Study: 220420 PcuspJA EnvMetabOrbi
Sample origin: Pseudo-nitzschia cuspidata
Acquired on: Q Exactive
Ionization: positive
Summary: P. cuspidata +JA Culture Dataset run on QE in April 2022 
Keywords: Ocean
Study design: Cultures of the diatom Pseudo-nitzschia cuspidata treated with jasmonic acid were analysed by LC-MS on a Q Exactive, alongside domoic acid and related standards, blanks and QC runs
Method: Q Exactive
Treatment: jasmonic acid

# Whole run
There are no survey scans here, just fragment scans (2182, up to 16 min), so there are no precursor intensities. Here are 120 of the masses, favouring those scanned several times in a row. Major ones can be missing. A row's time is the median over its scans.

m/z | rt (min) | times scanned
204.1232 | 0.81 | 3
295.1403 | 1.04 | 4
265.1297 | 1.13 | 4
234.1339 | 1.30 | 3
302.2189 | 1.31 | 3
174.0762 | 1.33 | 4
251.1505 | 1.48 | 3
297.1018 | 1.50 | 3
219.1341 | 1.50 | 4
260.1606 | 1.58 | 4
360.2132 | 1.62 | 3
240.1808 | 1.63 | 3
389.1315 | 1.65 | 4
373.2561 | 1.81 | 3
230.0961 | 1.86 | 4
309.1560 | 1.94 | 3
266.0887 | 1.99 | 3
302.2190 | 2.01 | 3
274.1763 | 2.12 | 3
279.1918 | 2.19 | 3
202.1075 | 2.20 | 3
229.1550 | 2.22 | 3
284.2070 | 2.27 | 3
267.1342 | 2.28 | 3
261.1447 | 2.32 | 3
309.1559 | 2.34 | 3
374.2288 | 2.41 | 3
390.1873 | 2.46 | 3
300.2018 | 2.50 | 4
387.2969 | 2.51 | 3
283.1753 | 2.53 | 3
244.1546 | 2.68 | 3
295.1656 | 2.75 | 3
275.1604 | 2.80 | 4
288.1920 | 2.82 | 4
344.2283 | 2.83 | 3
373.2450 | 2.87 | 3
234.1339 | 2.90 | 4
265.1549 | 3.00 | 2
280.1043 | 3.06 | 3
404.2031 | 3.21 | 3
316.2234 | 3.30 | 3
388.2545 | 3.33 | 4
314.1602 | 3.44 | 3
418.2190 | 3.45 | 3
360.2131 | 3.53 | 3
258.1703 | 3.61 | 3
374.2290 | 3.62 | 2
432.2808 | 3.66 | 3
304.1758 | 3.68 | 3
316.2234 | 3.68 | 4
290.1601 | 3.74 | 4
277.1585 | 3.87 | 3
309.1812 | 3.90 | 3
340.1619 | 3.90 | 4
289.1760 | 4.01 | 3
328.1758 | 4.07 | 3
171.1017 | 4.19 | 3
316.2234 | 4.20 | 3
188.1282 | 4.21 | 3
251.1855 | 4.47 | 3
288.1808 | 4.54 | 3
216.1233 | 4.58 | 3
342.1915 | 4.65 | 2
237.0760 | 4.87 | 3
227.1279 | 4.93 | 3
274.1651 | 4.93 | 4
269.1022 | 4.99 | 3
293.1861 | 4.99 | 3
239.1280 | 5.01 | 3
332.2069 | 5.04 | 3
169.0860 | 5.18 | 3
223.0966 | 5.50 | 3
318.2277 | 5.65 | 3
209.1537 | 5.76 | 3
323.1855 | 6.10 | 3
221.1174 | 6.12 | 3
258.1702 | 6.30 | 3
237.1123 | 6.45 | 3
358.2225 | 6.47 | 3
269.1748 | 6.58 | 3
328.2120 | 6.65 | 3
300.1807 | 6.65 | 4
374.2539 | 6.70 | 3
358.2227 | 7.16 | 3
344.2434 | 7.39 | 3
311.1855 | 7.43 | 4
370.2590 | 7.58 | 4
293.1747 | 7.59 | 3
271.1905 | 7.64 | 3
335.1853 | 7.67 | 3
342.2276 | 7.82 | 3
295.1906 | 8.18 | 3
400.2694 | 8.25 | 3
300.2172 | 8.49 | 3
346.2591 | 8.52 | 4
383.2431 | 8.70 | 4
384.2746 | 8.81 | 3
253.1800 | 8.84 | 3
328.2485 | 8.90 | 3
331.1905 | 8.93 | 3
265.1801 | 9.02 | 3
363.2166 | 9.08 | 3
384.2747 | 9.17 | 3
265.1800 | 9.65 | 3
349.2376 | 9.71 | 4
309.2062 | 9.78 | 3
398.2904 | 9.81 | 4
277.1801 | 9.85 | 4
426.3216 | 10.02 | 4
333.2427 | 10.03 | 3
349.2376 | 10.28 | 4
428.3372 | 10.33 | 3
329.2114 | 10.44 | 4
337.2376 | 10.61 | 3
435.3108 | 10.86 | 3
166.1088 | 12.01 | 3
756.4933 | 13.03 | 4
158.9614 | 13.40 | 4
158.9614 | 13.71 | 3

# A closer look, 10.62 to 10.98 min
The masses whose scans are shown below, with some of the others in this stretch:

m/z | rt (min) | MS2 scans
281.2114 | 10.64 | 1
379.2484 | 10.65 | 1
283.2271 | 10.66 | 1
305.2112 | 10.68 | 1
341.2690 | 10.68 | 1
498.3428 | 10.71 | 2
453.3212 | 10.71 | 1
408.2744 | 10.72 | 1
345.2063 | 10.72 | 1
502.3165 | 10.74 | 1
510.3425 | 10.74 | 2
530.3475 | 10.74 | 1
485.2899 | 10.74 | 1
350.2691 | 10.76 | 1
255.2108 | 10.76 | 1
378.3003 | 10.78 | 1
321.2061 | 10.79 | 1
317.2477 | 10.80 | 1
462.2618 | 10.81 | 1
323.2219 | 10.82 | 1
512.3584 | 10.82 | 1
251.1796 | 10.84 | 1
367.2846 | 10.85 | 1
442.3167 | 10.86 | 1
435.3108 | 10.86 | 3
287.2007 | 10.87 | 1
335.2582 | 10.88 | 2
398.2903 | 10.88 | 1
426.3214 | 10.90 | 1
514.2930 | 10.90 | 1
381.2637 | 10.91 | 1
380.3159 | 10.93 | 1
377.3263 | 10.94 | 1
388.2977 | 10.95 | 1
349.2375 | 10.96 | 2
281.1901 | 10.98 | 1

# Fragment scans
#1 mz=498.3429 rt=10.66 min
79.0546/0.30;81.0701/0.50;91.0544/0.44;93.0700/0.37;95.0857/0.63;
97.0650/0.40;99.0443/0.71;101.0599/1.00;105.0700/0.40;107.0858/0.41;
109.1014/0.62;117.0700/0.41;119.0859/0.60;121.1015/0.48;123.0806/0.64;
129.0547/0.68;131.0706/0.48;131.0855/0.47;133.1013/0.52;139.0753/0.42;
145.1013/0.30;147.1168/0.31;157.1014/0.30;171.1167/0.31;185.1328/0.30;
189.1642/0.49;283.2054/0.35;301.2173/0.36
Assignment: Ion formula probably C27H48NO7+. (p = 0.72).
Peak formulas, by exact mass: 189.1642 = C14H21+ | 185.1328 = C14H17+ | 171.1167 = C13H15+ | 157.1014 = C12H13+ | 147.1168 = C11H15+ | 145.1013 = C11H13+ | 139.0753 = C8H11O2+ | 131.0855 = C10H11+ | 131.0706 = C6H11O3+ | 129.0547 = C6H9O3+ | 119.0859 = C9H11+ | 117.0700 = C9H9+ | 109.1014 = C8H13+ | 107.0858 = C8H11+ | 105.0700 = C8H9+ | 101.0599 = C5H9O2+ | 99.0443 = C5H7O2+ | 97.0650 = C6H9O+ | 95.0857 = C7H11+ | 93.0700 = C7H9+ | 91.0544 = C7H7+ | 81.0701 = C6H9+ | 79.0546 = C6H7+

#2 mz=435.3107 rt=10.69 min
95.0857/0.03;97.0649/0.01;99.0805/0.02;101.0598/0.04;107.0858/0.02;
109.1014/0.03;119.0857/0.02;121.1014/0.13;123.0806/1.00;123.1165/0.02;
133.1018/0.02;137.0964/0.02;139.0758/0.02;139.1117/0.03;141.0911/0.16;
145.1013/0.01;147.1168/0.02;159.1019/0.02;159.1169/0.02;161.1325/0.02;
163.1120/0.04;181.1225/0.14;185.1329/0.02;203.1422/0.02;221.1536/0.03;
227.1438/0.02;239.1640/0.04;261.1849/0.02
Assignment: Ion formula probably C26H43O5+. (p = 0.65).
Peak formulas, by exact mass: 181.1225 = C11H17O2+ | 141.0911 = C8H13O2+ | 101.0598 = C5H9O2+

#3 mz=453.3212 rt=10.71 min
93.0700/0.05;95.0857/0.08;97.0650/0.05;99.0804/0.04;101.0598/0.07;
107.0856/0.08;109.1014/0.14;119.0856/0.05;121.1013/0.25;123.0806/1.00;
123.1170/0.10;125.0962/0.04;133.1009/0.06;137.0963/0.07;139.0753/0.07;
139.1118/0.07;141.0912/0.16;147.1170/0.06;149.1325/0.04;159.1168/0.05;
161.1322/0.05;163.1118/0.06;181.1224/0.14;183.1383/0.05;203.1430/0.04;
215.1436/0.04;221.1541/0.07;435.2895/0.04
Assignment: Ion formula probably C26H45O6+. (p = 0.82).
Peak formulas, by exact mass: 221.1541 = C14H21O2+ | 215.1436 = C15H19O+ | 203.1430 = C14H19O+ | 183.1383 = C11H19O2+ | 181.1224 = C11H17O2+ | 163.1118 = C11H15O+ | 161.1322 = C12H17+ | 159.1168 = C12H15+ | 149.1325 = C11H17+ | 147.1170 = C11H15+ | 141.0912 = C8H13O2+ | 139.1118 = C9H15O+ | 139.0753 = C8H11O2+ | 125.0962 = C8H13O+ | 123.1170 = C9H15+ | 119.0856 = C9H11+ | 109.1014 = C8H13+ | 107.0856 = C8H11+ | 101.0598 = C5H9O2+ | 99.0804 = C6H11O+ | 97.0650 = C6H9O+ | 95.0857 = C7H11+ | 93.0700 = C7H9+

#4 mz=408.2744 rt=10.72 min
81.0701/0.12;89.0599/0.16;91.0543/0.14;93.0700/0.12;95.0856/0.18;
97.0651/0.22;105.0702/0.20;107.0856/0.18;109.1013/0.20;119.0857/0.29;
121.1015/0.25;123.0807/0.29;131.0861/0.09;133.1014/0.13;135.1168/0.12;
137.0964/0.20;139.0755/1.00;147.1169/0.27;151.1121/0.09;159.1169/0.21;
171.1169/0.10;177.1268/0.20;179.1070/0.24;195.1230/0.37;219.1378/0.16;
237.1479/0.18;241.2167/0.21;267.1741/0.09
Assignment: Ion formula probably C23H38NO5+. (p = 0.81).
Peak formulas, by exact mass: 241.2167 = C15H29O2+ | 237.1479 = C14H21O3+ | 219.1378 = C14H19O2+ | 195.1230 = C8H19O5+ | 179.1070 = C11H15O2+ | 177.1268 = C12H17O+ | 171.1169 = C13H15+ | 159.1169 = C12H15+ | 151.1121 = C10H15O+ | 147.1169 = C11H15+ | 139.0755 = C8H11O2+ | 135.1168 = C10H15+ | 131.0861 = C10H11+ | 119.0857 = C9H11+ | 109.1013 = C8H13+ | 107.0856 = C8H11+ | 105.0702 = C8H9+ | 97.0651 = C6H9O+ | 95.0856 = C7H11+ | 93.0700 = C7H9+ | 91.0543 = C7H7+ | 81.0701 = C6H9+

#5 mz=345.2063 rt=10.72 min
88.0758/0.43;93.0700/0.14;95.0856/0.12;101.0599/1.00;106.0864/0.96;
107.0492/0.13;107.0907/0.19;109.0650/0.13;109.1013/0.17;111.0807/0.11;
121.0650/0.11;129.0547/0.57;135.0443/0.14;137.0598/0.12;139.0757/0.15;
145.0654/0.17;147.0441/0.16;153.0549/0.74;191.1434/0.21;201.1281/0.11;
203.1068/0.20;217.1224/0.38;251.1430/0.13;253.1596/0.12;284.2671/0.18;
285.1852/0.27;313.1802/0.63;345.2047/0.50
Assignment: Ion formula C21H29O4+; adduct and structure open. (p = 0.95).
Peak formulas, by exact mass: 345.2047 = C21H29O4+ precursor | 313.1802 = C20H25O3+ | 285.1852 = C19H25O2+ | 253.1596 = C18H21O+ | 251.1430 = C18H19O+ | 217.1224 = C14H17O2+ | 203.1068 = C13H15O2+ | 201.1281 = C14H17O+ | 191.1434 = C13H19O+ | 153.0549 = C8H9O3+ | 147.0441 = C9H7O2+ | 145.0654 = C10H9O+ | 139.0757 = C8H11O2+ | 137.0598 = C8H9O2+ | 135.0443 = C8H7O2+ | 129.0547 = C6H9O3+ | 121.0650 = C8H9O+ | 111.0807 = C7H11O+ | 109.1013 = C8H13+ | 109.0650 = C7H9O+ | 107.0492 = C7H7O+ | 101.0599 = C5H9O2+ | 95.0856 = C7H11+ | 93.0700 = C7H9+

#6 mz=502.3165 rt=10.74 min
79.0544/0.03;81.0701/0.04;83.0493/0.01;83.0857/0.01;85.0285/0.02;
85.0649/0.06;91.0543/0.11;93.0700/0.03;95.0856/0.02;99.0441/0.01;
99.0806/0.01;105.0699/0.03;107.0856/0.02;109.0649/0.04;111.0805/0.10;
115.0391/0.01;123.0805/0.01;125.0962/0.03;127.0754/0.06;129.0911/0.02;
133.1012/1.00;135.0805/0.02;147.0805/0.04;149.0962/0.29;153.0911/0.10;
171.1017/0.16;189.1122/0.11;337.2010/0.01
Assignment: [M+NH4]+ of C29H40O6; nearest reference CCCc1ccc(C2OC(C(O)CO)C3OC(c4ccc(CCC)cc4)OC(CCC)C3O2)cc1, or a close isomer.
Peak formulas, by exact mass: 189.1122 = C9H17O4+ | 171.1017 = C9H15O3+ | 153.0911 = C9H13O2+ | 149.0962 = C10H13O+ | 147.0805 = C10H11O+ | 109.0649 = C7H9O+ | 105.0699 = C8H9+ | 91.0543 = C7H7+ | 85.0649 = C5H9O+ | 79.0544 = C6H7+

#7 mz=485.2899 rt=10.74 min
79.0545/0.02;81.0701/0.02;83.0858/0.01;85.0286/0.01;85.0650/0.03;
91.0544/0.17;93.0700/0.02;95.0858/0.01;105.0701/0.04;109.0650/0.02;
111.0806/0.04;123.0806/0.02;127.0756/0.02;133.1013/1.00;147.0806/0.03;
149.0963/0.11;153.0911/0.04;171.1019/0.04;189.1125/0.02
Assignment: Comes out with scan 6, and the two masses fit one molecule, C29H40O6, as [M+NH4]+ there and [M+H]+ here. C29H40O6, [M+H]+: CCCc1ccc(C2OC(C(O)CO)C3OC(c4ccc(CCC)cc4)OC(CCC)C3O2)cc1 or an isomer (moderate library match).
Peak formulas, by exact mass: 153.0911 = C9H13O2+ | 149.0963 = C10H13O+ | 147.0806 = C10H11O+ | 111.0806 = C7H11O+ | 105.0701 = C8H9+ | 91.0544 = C7H7+

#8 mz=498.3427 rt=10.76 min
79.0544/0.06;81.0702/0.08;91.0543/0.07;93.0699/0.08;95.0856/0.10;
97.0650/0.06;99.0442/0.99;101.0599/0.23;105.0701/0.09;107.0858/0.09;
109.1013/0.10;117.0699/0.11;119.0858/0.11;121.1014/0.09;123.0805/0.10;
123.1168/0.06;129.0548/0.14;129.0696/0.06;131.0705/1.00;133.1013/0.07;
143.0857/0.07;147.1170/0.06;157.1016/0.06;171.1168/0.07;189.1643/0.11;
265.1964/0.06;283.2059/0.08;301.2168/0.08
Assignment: Ion C27H48NO7+, likely [M+NH4]+ of C27H44O7; structure open. (p = 0.72).
Peak formulas, by exact mass: 189.1643 = C14H21+ | 171.1168 = C13H15+ | 157.1016 = C12H13+ | 147.1170 = C11H15+ | 143.0857 = C11H11+ | 131.0705 = C6H11O3+ | 129.0696 = C10H9+ | 129.0548 = C6H9O3+ | 123.1168 = C9H15+ | 119.0858 = C9H11+ | 117.0699 = C9H9+ | 109.1013 = C8H13+ | 107.0858 = C8H11+ | 105.0701 = C8H9+ | 101.0599 = C5H9O2+ | 99.0442 = C5H7O2+ | 97.0650 = C6H9O+ | 95.0856 = C7H11+ | 93.0699 = C7H9+ | 91.0543 = C7H7+ | 81.0702 = C6H9+ | 79.0544 = C6H7+

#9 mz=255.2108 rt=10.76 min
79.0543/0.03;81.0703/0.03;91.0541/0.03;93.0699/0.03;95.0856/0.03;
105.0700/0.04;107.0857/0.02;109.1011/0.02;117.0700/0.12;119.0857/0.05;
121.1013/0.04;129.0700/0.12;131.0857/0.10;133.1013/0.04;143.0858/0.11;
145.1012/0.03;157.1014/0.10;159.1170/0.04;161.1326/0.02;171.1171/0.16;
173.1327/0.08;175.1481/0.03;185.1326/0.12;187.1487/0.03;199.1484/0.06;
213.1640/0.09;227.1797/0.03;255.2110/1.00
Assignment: Ion formula C19H27+; adduct and structure open. (p = 0.99).
Peak formulas, by exact mass: 255.2110 = C19H27+ precursor | 227.1797 = C17H23+ | 213.1640 = C16H21+ | 199.1484 = C15H19+ | 187.1487 = C14H19+ | 185.1326 = C14H17+ | 175.1481 = C13H19+ | 173.1327 = C13H17+ | 171.1171 = C13H15+ | 161.1326 = C12H17+ | 159.1170 = C12H15+ | 157.1014 = C12H13+ | 145.1012 = C11H13+ | 143.0858 = C11H11+ | 131.0857 = C10H11+ | 129.0700 = C10H9+ | 119.0857 = C9H11+ | 117.0700 = C9H9+ | 109.1011 = C8H13+ | 107.0857 = C8H11+ | 105.0700 = C8H9+ | 95.0856 = C7H11+ | 93.0699 = C7H9+ | 91.0541 = C7H7+ | 81.0703 = C6H9+ | 79.0543 = C6H7+

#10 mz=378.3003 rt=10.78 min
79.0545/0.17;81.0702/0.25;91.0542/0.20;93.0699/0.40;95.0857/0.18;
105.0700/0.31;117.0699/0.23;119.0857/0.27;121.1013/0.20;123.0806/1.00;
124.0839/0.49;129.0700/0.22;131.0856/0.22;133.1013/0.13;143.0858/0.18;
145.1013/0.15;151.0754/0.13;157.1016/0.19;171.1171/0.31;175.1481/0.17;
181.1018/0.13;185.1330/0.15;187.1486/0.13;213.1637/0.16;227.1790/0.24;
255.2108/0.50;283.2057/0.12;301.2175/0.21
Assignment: Ion formula C23H40NO3+; adduct and structure open. (p = 0.99).
Peak formulas, by exact mass: 301.2175 = C20H29O2+ | 283.2057 = C20H27O+ | 187.1486 = C14H19+ | 185.1330 = C14H17+ | 181.1018 = C14H13+ | 175.1481 = C13H19+ | 171.1171 = C13H15+ | 157.1016 = C12H13+ | 151.0754 = C9H11O2+ | 145.1013 = C11H13+ | 143.0858 = C11H11+ | 131.0856 = C10H11+ | 129.0700 = C10H9+ | 119.0857 = C9H11+ | 117.0699 = C9H9+ | 105.0700 = C8H9+ | 95.0857 = C7H11+ | 93.0699 = C7H9+ | 91.0542 = C7H7+ | 81.0702 = C6H9+ | 79.0545 = C6H7+

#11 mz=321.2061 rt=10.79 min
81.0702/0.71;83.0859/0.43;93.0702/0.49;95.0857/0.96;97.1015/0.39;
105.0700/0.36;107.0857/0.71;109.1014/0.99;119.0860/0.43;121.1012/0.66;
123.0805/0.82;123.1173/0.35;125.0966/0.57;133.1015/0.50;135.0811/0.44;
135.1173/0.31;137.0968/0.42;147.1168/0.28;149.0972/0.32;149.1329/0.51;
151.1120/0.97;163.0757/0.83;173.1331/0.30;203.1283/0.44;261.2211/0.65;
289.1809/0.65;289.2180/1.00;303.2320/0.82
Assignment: Ion C19H29O4+, likely [M+H]+ of C19H28O4; structure open. (p = 0.70).
Peak formulas, by exact mass: 289.1809 = C18H25O3+ | 203.1283 = C10H19O4+ | 173.1331 = C13H17+ | 163.0757 = C10H11O2+ | 151.1120 = C10H15O+ | 149.1329 = C11H17+ | 149.0972 = C10H13O+ | 147.1168 = C11H15+ | 135.1173 = C10H15+ | 135.0811 = C9H11O+ | 125.0966 = C8H13O+ | 123.1173 = C9H15+ | 119.0860 = C9H11+ | 109.1014 = C8H13+ | 107.0857 = C8H11+ | 105.0700 = C8H9+ | 97.1015 = C7H13+ | 95.0857 = C7H11+ | 93.0702 = C7H9+ | 83.0859 = C6H11+ | 81.0702 = C6H9+

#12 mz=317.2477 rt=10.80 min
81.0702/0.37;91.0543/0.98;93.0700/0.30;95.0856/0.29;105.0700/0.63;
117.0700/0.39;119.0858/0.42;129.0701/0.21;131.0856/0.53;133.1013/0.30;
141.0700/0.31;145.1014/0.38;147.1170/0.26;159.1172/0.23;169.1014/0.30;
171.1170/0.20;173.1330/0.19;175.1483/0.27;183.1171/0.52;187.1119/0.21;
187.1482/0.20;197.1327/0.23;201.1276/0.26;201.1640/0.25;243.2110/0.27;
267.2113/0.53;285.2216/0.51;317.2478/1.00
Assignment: Ion formula C21H33O2+; adduct and structure open. (p = 1.00).
Peak formulas, by exact mass: 317.2478 = C21H33O2+ precursor | 285.2216 = C20H29O+ | 267.2113 = C20H27+ | 243.2110 = C18H27+ | 201.1640 = C15H21+ | 201.1276 = C14H17O+ | 187.1482 = C14H19+ | 187.1119 = C13H15O+ | 175.1483 = C13H19+ | 173.1330 = C13H17+ | 171.1170 = C13H15+ | 169.1014 = C13H13+ | 159.1172 = C12H15+ | 147.1170 = C11H15+ | 145.1014 = C11H13+ | 141.0700 = C11H9+ | 131.0856 = C10H11+ | 129.0701 = C10H9+ | 119.0858 = C9H11+ | 117.0700 = C9H9+ | 105.0700 = C8H9+ | 95.0856 = C7H11+ | 93.0700 = C7H9+ | 91.0543 = C7H7+ | 81.0702 = C6H9+

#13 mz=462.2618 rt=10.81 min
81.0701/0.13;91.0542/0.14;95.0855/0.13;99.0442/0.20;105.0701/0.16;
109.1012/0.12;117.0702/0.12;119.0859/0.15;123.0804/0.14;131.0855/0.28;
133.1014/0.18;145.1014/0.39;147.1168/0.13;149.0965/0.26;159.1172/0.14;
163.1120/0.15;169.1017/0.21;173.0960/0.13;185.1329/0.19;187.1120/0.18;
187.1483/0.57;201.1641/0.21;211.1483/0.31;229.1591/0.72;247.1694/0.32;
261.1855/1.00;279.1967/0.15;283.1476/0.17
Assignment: By mass alone: 169.1017 C13H13+, 163.1120 C11H15O+, 159.1172 C12H15+, 149.0965 C10H13O+, 147.1168 C11H15+, 145.1014 C11H13+, 131.0855 C10H11+, 119.0859 C9H11+, 117.0702 C9H9+, 109.1012 C8H13+, 105.0701 C8H9+, 99.0442 C5H7O2+, 95.0855 C7H11+, 91.0542 C7H7+, 81.0701 C6H9+. Tentative formulas, best first: C22H41NO7P+ 0.44. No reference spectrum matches.

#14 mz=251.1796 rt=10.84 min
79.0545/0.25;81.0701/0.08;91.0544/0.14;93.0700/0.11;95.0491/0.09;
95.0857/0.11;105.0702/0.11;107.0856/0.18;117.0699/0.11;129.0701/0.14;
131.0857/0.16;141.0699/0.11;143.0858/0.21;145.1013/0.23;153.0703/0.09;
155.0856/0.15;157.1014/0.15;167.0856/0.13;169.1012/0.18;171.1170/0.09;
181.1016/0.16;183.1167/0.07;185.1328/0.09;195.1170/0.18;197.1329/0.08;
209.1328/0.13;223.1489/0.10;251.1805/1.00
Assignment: Ion formula C19H23+; adduct and structure open. (p = 0.98).
Peak formulas, by exact mass: 251.1805 = C19H23+ precursor | 223.1489 = C17H19+ | 209.1328 = C16H17+ | 197.1329 = C15H17+ | 195.1170 = C15H15+ | 185.1328 = C14H17+ | 183.1167 = C14H15+ | 181.1016 = C14H13+ | 171.1170 = C13H15+ | 169.1012 = C13H13+ | 167.0856 = C13H11+ | 157.1014 = C12H13+ | 155.0856 = C12H11+ | 153.0703 = C12H9+ | 145.1013 = C11H13+ | 143.0858 = C11H11+ | 141.0699 = C11H9+ | 131.0857 = C10H11+ | 129.0701 = C10H9+ | 117.0699 = C9H9+ | 107.0856 = C8H11+ | 105.0702 = C8H9+ | 95.0857 = C7H11+ | 93.0700 = C7H9+ | 91.0544 = C7H7+ | 81.0701 = C6H9+ | 79.0545 = C6H7+

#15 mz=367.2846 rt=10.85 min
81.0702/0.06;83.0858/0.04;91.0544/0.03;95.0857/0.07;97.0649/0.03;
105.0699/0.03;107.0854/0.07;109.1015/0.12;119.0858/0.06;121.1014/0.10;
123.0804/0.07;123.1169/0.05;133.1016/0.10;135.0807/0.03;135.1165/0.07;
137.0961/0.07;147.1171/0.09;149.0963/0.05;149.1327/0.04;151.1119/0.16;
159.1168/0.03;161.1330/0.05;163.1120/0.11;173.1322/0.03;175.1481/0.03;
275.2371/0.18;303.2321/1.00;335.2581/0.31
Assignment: Ion formula C22H39O4+; adduct and structure open. (p = 0.98).
Peak formulas, by exact mass: 335.2581 = C21H35O3+ | 303.2321 = C20H31O2+ | 275.2371 = C19H31O+ | 163.1120 = C11H15O+ | 161.1330 = C12H17+ | 151.1119 = C10H15O+ | 149.1327 = C11H17+ | 149.0963 = C10H13O+ | 147.1171 = C11H15+ | 135.1165 = C10H15+ | 123.1169 = C9H15+ | 119.0858 = C9H11+ | 109.1015 = C8H13+ | 107.0854 = C8H11+ | 95.0857 = C7H11+ | 81.0702 = C6H9+

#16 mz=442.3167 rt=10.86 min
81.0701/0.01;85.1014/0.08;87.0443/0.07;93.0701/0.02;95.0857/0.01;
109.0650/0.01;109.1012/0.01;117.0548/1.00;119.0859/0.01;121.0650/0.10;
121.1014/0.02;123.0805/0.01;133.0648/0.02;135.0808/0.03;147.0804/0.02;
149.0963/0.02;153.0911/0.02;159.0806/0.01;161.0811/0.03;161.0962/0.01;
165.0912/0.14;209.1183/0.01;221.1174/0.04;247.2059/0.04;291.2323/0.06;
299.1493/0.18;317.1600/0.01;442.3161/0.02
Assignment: Ion formula C24H44NO6+; adduct and structure open. (p = 1.00). Likely class: Phenol ethers.
Peak formulas, by exact mass: 442.3161 = C24H44NO6+ precursor | 299.1493 = C15H23O6+ | 291.2323 = C19H31O2+ | 221.1174 = C13H17O3+ | 165.0912 = C10H13O2+ | 121.0650 = C8H9O+ | 117.0548 = C5H9O3+ | 87.0443 = C4H7O2+ | 85.1014 = C6H13+

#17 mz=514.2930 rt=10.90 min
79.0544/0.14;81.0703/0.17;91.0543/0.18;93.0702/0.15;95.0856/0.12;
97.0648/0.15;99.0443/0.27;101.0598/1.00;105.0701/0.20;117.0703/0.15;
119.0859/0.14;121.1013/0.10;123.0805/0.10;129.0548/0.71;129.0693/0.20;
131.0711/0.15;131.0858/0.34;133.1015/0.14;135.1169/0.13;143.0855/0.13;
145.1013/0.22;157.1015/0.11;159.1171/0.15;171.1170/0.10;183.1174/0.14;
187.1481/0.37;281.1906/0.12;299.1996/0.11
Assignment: By mass alone: 171.1170 C13H15+, 159.1171 C12H15+, 157.1015 C12H13+, 145.1013 C11H13+, 143.0855 C11H11+, 135.1169 C10H15+, 131.0858 C10H11+, 129.0548 C6H9O3+, 119.0859 C9H11+, 117.0703 C9H9+, 105.0701 C8H9+, 101.0598 C5H9O2+, 99.0443 C5H7O2+, 97.0648 C6H9O+, 95.0856 C7H11+, 93.0702 C7H9+, 91.0543 C7H7+, 81.0703 C6H9+, 79.0544 C6H7+. Tentative formulas, best first: C26H45NO7P+ 0.46. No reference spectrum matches.

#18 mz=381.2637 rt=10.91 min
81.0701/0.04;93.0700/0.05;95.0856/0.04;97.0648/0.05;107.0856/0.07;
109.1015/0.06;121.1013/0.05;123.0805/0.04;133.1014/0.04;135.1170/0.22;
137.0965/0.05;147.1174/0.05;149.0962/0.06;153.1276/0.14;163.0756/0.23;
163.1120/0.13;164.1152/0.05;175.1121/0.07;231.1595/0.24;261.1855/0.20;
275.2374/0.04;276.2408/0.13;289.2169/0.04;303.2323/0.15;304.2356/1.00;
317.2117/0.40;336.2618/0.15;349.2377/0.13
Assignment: Ion formula probably C22H37O5+. This ion alone may not settle the call. (p = 0.90).
Peak formulas, by exact mass: 349.2377 = C21H33O4+ | 317.2117 = C20H29O3+ | 303.2323 = C20H31O2+ | 289.2169 = C19H29O2+ | 261.1855 = C17H25O2+ | 231.1595 = C12H23O4+ | 175.1121 = C12H15O+ | 163.1120 = C11H15O+ | 163.0756 = C10H11O2+ | 153.1276 = C10H17O+ | 149.0962 = C10H13O+ | 147.1174 = C11H15+ | 135.1170 = C10H15+ | 109.1015 = C8H13+ | 107.0856 = C8H11+ | 97.0648 = C6H9O+ | 93.0700 = C7H9+

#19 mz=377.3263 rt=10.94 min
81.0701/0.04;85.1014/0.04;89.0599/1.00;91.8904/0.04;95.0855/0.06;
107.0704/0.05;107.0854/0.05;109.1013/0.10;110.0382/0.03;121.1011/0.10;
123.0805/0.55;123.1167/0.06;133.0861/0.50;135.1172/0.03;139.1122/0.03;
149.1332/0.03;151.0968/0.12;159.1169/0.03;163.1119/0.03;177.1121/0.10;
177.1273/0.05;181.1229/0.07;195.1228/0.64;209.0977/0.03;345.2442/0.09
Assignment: Tentatively 2-[2-[2-(2-tridecoxyethoxy)ethoxy]ethoxy]ethanol, CCCCCCCCCCCCCOCCOCCOCCOCCO or a related isomer (C21H44O5, [M+H]+). (p = 0.50). Likely class: Organooxygen compounds.
Peak formulas, by exact mass: 195.1228 = C8H19O5+ | 181.1229 = C11H17O2+ | 177.1273 = C12H17O+ | 151.0968 = C6H15O4+ | 123.1167 = C9H15+ | 109.1013 = C8H13+ | 107.0854 = C8H11+ | 107.0704 = C4H11O3+ | 95.0855 = C7H11+

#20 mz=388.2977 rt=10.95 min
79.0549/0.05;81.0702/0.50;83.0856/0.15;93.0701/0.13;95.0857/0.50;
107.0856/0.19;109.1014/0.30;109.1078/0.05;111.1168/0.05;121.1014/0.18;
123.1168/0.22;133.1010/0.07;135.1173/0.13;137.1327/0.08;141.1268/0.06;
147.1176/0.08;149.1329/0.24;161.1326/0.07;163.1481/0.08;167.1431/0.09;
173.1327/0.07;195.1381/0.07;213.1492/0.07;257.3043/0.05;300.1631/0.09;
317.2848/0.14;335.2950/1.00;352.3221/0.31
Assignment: Mass differences fit HCl to 352.3221. By mass alone: 173.1327 C13H17+, 167.1431 C11H19O+, 163.1481 C12H19+, 161.1326 C12H17+, 149.1329 C11H17+, 137.1327 C10H17+, 135.1173 C10H15+, 123.1168 C9H15+, 111.1168 C8H15+, 109.1014 C8H13+, 107.0856 C8H11+, 95.0857 C7H11+, 93.0701 C7H9+, 83.0856 C6H11+, 81.0702 C6H9+. Tentative formulas, best first: C21H43NO3P+ 0.09. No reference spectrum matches.

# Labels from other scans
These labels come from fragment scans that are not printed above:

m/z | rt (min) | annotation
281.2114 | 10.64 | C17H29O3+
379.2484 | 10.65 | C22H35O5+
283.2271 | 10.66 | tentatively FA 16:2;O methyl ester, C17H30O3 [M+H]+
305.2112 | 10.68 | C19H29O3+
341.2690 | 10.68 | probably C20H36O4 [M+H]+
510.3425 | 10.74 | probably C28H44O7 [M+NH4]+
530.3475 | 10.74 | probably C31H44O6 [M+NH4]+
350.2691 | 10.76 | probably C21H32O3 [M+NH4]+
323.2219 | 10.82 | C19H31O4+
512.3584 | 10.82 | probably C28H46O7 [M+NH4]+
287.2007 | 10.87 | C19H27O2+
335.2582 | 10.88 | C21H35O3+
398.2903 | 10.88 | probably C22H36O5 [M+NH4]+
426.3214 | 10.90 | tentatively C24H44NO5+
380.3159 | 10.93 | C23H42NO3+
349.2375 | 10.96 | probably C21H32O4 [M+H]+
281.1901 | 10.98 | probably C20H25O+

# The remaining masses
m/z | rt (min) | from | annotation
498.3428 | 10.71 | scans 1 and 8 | probably C27H44O7 [M+NH4]+
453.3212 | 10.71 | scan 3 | tentatively C26H45O6+
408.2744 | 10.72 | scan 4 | tentatively C23H38NO5+
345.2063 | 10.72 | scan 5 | C21H29O4+
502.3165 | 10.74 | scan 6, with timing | probably [M+NH4]+ of the molecule that gives 485.2899 (C29H40O6)
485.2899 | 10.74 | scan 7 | tentatively CCCc1ccc(C2OC(C(O)CO)C3OC(c4ccc(CCC)cc4)OC(CCC)C3O2)cc1 or an isomer, C29H40O6 [M+H]+
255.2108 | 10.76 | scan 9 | C19H27+
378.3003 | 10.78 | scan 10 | C23H40NO3+
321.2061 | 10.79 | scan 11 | probably C19H28O4 [M+H]+
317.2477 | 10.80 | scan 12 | C21H33O2+
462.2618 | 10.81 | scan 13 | unknown
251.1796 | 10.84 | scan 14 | C19H23+
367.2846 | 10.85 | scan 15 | C22H39O4+
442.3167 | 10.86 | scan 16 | C24H44NO6+
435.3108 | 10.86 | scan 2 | tentatively C26H43O5+
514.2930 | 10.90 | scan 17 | unknown
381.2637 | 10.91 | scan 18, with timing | probably [M+H]+ of the molecule that gives 398.2903 (C22H36O5)
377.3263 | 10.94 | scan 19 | tentatively 2-[2-[2-(2-tridecoxyethoxy)ethoxy]ethoxy]ethanol or an isomer, C21H44O5 [M+H]+, usually a lab contaminant
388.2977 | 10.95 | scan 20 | unknown

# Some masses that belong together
- At 10.74 min, 2 masses probably come from one molecule, tentatively CCCc1ccc(C2OC(C(O)CO)C3OC(c4ccc(CCC)cc4)OC(CCC)C3O2)cc1 or an isomer (C29H40O6): 485.2899 [M+H]+ and 502.3165 [M+NH4]+.
- At 10.88 min, 2 masses probably come from one molecule, C22H36O5: 398.2903 [M+NH4]+ and 381.2637 [M+H]+.